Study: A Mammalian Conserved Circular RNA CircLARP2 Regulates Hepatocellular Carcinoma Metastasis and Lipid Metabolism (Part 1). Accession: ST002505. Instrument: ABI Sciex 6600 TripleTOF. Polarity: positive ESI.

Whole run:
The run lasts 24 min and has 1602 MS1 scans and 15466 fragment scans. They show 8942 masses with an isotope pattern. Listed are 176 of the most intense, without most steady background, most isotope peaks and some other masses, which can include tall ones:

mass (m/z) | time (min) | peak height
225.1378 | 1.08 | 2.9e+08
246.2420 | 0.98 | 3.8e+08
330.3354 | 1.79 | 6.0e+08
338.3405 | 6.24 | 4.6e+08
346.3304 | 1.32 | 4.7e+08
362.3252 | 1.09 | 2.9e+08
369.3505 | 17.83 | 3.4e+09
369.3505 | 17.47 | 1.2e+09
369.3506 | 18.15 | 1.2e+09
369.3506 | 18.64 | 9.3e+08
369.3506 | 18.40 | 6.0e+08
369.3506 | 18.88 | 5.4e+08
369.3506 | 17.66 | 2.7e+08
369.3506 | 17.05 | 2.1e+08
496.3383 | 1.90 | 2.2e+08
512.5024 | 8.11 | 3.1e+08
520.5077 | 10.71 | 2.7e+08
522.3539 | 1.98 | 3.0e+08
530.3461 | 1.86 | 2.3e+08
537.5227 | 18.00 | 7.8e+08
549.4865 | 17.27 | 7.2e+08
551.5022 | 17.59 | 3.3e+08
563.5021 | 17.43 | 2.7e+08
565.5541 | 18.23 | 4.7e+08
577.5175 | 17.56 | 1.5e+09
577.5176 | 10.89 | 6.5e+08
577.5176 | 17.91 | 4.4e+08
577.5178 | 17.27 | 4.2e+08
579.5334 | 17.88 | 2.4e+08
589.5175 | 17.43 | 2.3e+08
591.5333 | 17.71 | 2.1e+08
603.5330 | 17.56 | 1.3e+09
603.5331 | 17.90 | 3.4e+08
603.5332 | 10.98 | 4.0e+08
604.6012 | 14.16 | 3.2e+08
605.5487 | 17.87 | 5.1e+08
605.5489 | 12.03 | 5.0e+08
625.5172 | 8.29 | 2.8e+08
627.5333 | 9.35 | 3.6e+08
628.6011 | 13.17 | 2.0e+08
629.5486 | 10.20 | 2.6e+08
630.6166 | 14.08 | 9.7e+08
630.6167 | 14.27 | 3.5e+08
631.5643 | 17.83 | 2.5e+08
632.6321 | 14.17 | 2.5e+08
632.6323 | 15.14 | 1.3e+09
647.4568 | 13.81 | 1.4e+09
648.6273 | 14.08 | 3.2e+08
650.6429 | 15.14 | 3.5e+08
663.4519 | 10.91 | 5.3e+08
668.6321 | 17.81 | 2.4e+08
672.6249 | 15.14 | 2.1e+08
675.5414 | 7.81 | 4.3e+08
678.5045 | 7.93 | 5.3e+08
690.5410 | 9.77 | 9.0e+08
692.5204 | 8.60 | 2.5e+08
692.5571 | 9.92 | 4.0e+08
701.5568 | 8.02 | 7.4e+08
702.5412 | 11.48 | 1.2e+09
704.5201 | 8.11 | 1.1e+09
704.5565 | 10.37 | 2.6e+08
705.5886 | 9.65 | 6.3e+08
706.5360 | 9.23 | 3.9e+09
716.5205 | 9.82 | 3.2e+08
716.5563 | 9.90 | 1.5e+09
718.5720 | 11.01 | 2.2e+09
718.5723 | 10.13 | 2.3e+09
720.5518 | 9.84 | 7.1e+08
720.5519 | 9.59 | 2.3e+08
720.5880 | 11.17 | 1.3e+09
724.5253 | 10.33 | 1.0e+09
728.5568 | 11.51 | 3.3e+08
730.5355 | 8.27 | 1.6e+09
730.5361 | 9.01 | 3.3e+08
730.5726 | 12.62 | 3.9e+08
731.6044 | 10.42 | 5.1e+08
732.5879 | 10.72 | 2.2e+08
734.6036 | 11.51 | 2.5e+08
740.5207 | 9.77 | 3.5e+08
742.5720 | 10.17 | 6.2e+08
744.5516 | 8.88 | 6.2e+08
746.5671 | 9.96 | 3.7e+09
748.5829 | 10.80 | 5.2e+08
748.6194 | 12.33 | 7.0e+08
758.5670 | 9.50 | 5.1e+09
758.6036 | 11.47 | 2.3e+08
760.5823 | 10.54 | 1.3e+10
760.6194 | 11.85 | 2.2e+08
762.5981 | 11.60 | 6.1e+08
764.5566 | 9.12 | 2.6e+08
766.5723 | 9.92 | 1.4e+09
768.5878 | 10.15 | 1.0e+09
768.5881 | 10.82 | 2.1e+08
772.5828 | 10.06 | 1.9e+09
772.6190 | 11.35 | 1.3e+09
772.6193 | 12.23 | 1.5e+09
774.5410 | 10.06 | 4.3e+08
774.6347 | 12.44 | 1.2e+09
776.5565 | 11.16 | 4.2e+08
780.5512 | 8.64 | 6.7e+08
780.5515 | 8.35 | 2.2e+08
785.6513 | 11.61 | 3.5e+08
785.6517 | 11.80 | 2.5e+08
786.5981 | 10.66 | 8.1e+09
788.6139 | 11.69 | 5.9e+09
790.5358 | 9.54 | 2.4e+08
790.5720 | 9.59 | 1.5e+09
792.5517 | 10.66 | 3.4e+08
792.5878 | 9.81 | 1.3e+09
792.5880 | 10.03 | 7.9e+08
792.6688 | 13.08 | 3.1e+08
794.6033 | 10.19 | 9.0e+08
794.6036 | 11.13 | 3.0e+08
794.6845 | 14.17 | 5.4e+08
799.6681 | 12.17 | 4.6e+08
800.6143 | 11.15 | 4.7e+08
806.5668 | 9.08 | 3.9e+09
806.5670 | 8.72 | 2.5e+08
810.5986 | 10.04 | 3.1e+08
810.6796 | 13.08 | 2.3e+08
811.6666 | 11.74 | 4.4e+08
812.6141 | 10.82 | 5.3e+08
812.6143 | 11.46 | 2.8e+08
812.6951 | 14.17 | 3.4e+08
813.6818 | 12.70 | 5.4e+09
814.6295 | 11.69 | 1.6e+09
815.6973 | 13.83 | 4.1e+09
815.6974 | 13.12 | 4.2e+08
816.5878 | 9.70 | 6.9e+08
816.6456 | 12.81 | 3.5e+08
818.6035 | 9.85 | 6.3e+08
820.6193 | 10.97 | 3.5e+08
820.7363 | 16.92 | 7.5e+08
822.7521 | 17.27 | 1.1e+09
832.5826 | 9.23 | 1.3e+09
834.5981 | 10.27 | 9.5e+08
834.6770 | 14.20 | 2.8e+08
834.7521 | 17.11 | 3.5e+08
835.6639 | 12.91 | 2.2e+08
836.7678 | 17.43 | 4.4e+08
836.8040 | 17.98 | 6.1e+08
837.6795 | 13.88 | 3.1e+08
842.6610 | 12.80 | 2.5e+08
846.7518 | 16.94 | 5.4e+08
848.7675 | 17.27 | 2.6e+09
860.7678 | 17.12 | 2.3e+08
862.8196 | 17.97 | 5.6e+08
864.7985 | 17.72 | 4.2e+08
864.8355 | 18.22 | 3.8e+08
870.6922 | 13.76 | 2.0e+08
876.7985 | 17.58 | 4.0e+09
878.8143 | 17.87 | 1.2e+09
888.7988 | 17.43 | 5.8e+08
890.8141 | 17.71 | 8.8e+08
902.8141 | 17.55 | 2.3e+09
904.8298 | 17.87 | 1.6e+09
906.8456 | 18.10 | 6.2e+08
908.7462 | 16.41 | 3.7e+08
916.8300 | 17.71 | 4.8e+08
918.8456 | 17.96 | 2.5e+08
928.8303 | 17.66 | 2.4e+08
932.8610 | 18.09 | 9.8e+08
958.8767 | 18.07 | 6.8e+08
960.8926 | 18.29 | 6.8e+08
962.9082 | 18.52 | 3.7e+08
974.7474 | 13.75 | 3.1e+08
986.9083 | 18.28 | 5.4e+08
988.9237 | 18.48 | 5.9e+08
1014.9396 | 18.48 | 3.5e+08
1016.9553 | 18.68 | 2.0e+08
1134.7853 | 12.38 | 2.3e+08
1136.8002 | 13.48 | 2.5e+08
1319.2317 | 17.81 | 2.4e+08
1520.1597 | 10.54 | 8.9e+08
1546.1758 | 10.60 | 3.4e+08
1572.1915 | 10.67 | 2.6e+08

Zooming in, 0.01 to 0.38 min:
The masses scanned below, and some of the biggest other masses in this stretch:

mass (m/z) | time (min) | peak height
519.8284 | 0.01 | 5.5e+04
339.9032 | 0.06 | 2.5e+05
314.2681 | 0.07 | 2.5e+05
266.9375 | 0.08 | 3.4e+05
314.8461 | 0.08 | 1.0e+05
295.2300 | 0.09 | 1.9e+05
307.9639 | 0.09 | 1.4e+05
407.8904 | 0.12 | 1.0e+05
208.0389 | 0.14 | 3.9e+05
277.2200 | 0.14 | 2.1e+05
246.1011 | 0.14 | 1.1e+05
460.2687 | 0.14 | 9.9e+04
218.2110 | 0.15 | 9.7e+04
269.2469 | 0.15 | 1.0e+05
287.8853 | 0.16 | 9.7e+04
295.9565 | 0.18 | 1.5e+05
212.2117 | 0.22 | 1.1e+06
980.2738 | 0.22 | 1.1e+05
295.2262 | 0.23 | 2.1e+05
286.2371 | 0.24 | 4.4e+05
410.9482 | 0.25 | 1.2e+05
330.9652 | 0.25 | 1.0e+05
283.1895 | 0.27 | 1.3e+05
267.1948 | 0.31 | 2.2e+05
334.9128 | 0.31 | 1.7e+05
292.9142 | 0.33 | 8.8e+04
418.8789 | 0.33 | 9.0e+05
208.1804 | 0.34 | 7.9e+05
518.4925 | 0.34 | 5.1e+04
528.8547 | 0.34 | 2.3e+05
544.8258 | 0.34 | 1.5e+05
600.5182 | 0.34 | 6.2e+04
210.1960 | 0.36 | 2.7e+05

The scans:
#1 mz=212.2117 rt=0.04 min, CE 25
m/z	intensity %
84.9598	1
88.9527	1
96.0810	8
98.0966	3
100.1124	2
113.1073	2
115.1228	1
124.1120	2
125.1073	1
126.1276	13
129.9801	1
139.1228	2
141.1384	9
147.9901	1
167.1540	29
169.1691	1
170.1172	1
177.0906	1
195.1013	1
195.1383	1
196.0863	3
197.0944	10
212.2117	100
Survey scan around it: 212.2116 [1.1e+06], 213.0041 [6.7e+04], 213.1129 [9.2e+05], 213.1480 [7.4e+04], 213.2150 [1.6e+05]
Tentative composition C12H26N3+. This spectrum alone may not be enough to confirm it.
Assigned peaks:
- 212.2117 C12H26N3+ (precursor)
- 167.1540 C10H19N2+
- 141.1384 C8H17N2+
- 139.1228 C8H15N2+
- 126.1276 C8H16N+
- 124.1120 C8H14N+
- 113.1073 C6H13N2+
- 100.1124 C6H14N+
- 98.0966 C6H12N+
- 96.0810 C6H10N+

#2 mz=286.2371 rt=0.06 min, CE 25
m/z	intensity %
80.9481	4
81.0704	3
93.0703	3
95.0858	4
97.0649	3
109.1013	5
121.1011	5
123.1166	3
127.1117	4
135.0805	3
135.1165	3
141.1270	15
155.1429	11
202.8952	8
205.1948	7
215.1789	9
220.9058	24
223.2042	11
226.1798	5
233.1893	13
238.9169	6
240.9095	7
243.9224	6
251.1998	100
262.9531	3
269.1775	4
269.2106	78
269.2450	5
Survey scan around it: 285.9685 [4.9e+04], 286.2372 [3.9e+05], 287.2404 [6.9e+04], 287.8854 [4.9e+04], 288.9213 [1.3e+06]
Ion C16H32NO3+, likely [M+NH4]+ of C16H28O3; structure open.
Assigned peaks:
- 269.2106 C16H29O3+
- 251.1998 C16H27O2+
- 233.1893 C16H25O+
- 226.1798 C13H24NO2+
- 215.1789 C16H23+
- 205.1948 C15H25+
- 155.1429 C10H19O+
- 141.1270 C9H17O+
- 127.1117 C8H15O+
- 121.1011 C9H13+
- 109.1013 C8H13+
- 95.0858 C7H11+

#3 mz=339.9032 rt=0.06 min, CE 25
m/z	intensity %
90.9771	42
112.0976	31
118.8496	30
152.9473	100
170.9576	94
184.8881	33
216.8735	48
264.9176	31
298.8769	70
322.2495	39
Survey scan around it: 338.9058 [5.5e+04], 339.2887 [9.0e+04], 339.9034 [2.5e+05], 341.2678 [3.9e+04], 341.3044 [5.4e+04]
Reads as inorganic or metal-containing ion.

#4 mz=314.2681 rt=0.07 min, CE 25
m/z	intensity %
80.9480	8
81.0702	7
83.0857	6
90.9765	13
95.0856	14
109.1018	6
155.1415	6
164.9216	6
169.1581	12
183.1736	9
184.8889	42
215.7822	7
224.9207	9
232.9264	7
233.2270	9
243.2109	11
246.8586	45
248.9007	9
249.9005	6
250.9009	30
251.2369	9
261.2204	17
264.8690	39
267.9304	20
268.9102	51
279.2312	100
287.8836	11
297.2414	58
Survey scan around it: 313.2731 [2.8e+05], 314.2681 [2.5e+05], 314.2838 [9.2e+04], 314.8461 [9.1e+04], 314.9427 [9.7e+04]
Ion C18H36NO3+, likely [M+NH4]+ of C18H32O3; structure open.

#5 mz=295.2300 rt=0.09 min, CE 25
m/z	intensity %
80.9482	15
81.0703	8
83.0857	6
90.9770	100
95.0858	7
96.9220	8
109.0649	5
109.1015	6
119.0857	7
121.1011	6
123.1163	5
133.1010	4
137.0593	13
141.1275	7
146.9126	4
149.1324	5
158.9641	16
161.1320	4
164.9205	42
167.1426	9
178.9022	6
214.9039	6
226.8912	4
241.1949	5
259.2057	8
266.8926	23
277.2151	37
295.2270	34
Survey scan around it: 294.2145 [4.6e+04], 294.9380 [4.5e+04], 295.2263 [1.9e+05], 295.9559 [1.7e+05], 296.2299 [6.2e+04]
Low-mass fragments fit 95.0858 C7H11+, 83.0857 C6H11+, 81.0703 C6H9+. No formula scored well. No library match.

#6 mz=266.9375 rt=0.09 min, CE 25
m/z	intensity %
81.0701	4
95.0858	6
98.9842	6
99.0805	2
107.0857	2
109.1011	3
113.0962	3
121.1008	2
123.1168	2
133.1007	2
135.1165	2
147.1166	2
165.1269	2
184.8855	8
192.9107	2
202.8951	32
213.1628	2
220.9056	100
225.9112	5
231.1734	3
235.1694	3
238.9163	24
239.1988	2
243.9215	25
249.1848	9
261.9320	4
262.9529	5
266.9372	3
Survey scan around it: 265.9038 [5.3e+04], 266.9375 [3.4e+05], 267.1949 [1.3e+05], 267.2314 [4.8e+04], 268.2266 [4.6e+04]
Reads as inorganic or metal-containing ion.

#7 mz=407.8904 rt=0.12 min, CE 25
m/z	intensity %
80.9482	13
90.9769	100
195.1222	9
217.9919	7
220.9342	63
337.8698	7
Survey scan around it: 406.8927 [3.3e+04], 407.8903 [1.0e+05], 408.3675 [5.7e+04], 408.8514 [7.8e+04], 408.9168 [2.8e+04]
Reads as inorganic or metal-containing ion.

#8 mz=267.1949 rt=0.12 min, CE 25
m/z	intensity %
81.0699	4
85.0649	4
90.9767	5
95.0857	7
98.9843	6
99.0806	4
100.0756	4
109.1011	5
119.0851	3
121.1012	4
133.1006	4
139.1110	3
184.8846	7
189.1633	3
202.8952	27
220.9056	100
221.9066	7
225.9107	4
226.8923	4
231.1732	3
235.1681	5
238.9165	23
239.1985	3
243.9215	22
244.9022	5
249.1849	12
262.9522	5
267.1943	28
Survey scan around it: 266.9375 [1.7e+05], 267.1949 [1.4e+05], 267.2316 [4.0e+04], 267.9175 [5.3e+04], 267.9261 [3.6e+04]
Tentative composition C16H27O3+. This spectrum alone may not be enough to confirm it. Much of the strong signal is not assigned to this ion. The spectrum may be mixed.

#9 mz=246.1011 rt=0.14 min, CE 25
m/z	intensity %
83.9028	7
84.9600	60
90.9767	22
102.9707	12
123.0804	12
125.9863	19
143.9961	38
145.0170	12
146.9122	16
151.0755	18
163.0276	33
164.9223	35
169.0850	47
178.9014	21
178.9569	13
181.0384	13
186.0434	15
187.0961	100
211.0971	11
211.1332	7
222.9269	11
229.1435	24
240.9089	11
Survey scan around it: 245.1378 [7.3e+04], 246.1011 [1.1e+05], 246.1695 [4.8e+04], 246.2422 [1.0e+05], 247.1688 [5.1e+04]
Low-mass fragments fit 151.0755 C9H11O2+, 123.0804 C8H11O+. No formula scored well. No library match. The spectrum may be mixed.

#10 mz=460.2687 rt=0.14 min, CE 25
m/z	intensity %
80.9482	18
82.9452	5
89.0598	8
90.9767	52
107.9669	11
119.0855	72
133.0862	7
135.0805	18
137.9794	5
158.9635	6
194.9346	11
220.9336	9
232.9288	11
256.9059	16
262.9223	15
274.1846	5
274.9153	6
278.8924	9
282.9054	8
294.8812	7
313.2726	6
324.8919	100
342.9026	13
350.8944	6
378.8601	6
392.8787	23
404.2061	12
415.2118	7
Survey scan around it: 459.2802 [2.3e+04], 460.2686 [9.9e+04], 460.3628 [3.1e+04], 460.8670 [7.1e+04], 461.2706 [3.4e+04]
Low-mass fragments fit 135.0805 C9H11O+, 133.0862 C6H13O3+, 119.0855 C9H11+, 89.0598 C4H9O2+. No formula scored well. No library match.

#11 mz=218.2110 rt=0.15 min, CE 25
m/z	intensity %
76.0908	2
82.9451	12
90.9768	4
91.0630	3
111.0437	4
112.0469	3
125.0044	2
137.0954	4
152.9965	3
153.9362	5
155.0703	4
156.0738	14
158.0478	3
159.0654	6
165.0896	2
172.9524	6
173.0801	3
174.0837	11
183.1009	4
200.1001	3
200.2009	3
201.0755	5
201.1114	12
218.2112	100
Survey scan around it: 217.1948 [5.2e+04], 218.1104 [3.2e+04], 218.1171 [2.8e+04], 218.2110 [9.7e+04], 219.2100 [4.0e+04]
No formula scored well. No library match. The spectrum may be mixed.

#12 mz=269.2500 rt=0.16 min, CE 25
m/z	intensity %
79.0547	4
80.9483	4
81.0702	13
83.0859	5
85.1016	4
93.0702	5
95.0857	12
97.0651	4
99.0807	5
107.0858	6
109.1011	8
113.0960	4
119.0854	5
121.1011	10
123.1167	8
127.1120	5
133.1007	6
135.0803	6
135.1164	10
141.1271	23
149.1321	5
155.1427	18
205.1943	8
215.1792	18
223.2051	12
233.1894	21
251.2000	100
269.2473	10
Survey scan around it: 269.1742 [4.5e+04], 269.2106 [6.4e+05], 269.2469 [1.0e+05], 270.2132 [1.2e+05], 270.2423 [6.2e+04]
No formula scored well. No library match.

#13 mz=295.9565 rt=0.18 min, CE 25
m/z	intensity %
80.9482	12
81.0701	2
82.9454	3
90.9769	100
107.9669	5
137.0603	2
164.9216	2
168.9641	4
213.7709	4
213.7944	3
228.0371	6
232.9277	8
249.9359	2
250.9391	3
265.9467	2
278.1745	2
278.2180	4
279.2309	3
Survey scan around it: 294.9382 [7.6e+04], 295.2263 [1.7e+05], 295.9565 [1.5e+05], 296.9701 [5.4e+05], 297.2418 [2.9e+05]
Reads as inorganic or metal-containing ion.

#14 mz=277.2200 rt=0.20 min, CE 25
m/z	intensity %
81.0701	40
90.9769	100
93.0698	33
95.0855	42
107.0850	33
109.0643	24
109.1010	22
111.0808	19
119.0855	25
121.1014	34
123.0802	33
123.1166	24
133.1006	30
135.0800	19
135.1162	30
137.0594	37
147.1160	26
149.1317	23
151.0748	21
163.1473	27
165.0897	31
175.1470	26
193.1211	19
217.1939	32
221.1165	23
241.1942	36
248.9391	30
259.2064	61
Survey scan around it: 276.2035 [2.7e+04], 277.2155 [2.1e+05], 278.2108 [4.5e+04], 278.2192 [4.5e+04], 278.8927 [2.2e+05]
No formula scored well. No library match.

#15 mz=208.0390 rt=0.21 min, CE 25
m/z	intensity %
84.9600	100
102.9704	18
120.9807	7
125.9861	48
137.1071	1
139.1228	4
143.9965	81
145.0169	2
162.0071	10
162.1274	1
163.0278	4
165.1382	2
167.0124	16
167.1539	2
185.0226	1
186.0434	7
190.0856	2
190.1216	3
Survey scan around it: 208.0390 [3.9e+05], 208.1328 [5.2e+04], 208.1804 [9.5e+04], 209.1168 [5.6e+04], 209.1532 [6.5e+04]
Probably not a sample metabolite as such: calcium adduct ion, CaC7H10N3O2+.

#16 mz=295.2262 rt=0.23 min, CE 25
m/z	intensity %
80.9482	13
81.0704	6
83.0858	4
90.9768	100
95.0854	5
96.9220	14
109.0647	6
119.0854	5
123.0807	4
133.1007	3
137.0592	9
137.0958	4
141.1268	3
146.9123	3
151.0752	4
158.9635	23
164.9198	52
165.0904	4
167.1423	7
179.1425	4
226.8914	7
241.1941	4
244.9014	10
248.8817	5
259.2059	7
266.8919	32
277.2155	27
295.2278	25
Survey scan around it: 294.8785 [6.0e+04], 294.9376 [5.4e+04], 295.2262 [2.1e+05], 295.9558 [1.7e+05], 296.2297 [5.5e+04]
Ion C18H31O3+, likely [M+H]+ of C18H30O3; structure open. Much of the strong signal is not assigned to this ion.

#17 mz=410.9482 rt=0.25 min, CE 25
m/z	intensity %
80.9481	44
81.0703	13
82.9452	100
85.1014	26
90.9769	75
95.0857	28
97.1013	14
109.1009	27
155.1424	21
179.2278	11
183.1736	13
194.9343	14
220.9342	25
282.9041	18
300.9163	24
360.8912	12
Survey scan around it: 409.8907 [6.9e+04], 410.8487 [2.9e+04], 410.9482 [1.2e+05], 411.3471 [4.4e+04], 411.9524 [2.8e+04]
Low-mass fragments fit 109.1009 C8H13+, 97.1013 C7H13+, 95.0857 C7H11+, 85.1014 C6H13+, 81.0703 C6H9+. No formula scored well. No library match.

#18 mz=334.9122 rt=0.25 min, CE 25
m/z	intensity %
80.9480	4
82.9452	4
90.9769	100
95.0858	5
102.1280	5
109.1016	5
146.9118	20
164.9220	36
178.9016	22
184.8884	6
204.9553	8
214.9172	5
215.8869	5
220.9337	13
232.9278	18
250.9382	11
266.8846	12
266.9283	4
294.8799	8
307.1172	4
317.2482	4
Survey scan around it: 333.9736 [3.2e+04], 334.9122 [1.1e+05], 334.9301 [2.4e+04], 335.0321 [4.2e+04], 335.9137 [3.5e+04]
Reads as inorganic or metal-containing ion.

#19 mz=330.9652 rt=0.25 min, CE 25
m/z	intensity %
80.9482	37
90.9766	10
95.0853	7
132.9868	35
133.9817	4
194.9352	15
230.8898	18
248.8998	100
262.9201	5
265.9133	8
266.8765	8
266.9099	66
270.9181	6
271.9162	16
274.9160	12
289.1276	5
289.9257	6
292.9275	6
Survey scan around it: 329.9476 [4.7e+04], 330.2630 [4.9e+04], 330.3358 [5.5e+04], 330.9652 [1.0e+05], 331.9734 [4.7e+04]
Reads as inorganic or metal-containing ion.

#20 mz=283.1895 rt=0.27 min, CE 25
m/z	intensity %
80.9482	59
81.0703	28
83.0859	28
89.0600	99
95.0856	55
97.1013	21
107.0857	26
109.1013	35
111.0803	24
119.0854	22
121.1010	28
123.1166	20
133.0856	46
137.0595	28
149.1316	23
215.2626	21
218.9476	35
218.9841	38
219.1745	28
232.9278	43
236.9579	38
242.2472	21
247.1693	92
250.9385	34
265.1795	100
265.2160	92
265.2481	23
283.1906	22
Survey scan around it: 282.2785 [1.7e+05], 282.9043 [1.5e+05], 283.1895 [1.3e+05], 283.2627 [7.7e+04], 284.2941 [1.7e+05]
Ion C16H27O4+, likely [M+H]+ of C16H26O4; structure open. The spectrum may be mixed.
Assigned peaks:
- 283.1906 C16H27O4+ (precursor)
- 265.1795 C16H25O3+
- 247.1693 C16H23O2+
- 219.1745 C15H23O+
- 149.1316 C11H17+
- 137.0595 C8H9O2+
- 123.1166 C9H15+
- 121.1010 C9H13+
- 119.0854 C9H11+
- 111.0803 C7H11O+
- 109.1013 C8H13+
- 107.0857 C8H11+
- 97.1013 C7H13+
- 95.0856 C7H11+
- 83.0859 C6H11+
- 81.0703 C6H9+

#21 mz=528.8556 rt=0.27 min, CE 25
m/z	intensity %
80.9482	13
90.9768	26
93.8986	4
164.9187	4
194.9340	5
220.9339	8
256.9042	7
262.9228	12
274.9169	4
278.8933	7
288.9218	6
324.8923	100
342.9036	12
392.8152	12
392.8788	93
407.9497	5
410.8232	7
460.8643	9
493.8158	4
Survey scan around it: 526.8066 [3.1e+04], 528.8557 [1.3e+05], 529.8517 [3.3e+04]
Reads as inorganic or metal-containing ion.

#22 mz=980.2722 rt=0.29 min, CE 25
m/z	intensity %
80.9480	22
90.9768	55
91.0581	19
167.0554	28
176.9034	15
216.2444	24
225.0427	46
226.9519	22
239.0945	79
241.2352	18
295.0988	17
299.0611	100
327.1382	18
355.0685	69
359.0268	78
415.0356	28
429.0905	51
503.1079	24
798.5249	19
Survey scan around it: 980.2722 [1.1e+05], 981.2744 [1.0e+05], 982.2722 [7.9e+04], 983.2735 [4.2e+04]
Reads as siloxane background ion.

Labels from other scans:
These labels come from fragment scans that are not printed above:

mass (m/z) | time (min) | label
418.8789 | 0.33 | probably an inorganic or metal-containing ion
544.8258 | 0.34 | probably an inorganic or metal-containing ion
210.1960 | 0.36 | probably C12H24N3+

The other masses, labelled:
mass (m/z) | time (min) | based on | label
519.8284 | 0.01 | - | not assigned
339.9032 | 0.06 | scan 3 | probably an inorganic or metal-containing ion
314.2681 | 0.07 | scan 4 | probably C18H32O3 [M+NH4]+
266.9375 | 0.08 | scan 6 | probably an inorganic or metal-containing ion
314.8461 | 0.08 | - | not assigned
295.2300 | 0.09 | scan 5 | not assigned
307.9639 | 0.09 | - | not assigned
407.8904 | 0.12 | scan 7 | probably an inorganic or metal-containing ion
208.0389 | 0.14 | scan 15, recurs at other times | probably a calcium adduct ion (perhaps background, or a peak's tail)
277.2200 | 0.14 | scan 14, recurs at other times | not assigned (perhaps background, or a peak's tail)
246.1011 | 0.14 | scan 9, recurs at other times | not assigned (perhaps background, or a peak's tail)
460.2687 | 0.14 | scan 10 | not assigned
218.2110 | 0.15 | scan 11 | not assigned
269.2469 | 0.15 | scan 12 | not assigned
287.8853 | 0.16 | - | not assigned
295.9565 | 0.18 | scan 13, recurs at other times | probably an inorganic or metal-containing ion (perhaps background, or a peak's tail)
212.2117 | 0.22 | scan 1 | tentatively C12H26N3+
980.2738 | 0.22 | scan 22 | probably a siloxane background ion
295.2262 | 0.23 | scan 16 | probably C18H30O3 [M+H]+ (the spectrum may be mixed)
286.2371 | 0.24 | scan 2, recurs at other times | probably C16H28O3 [M+NH4]+ (perhaps background, or a peak's tail)
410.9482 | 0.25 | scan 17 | not assigned
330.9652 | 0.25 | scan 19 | probably an inorganic or metal-containing ion
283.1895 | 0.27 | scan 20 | probably C16H26O4 [M+H]+ (the spectrum may be mixed)
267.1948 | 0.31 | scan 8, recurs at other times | tentatively C16H27O3+ (the spectrum may be mixed) (perhaps background, or a peak's tail)
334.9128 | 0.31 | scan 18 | probably an inorganic or metal-containing ion
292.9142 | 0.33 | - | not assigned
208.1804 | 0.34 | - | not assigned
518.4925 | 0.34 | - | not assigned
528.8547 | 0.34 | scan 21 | probably an inorganic or metal-containing ion
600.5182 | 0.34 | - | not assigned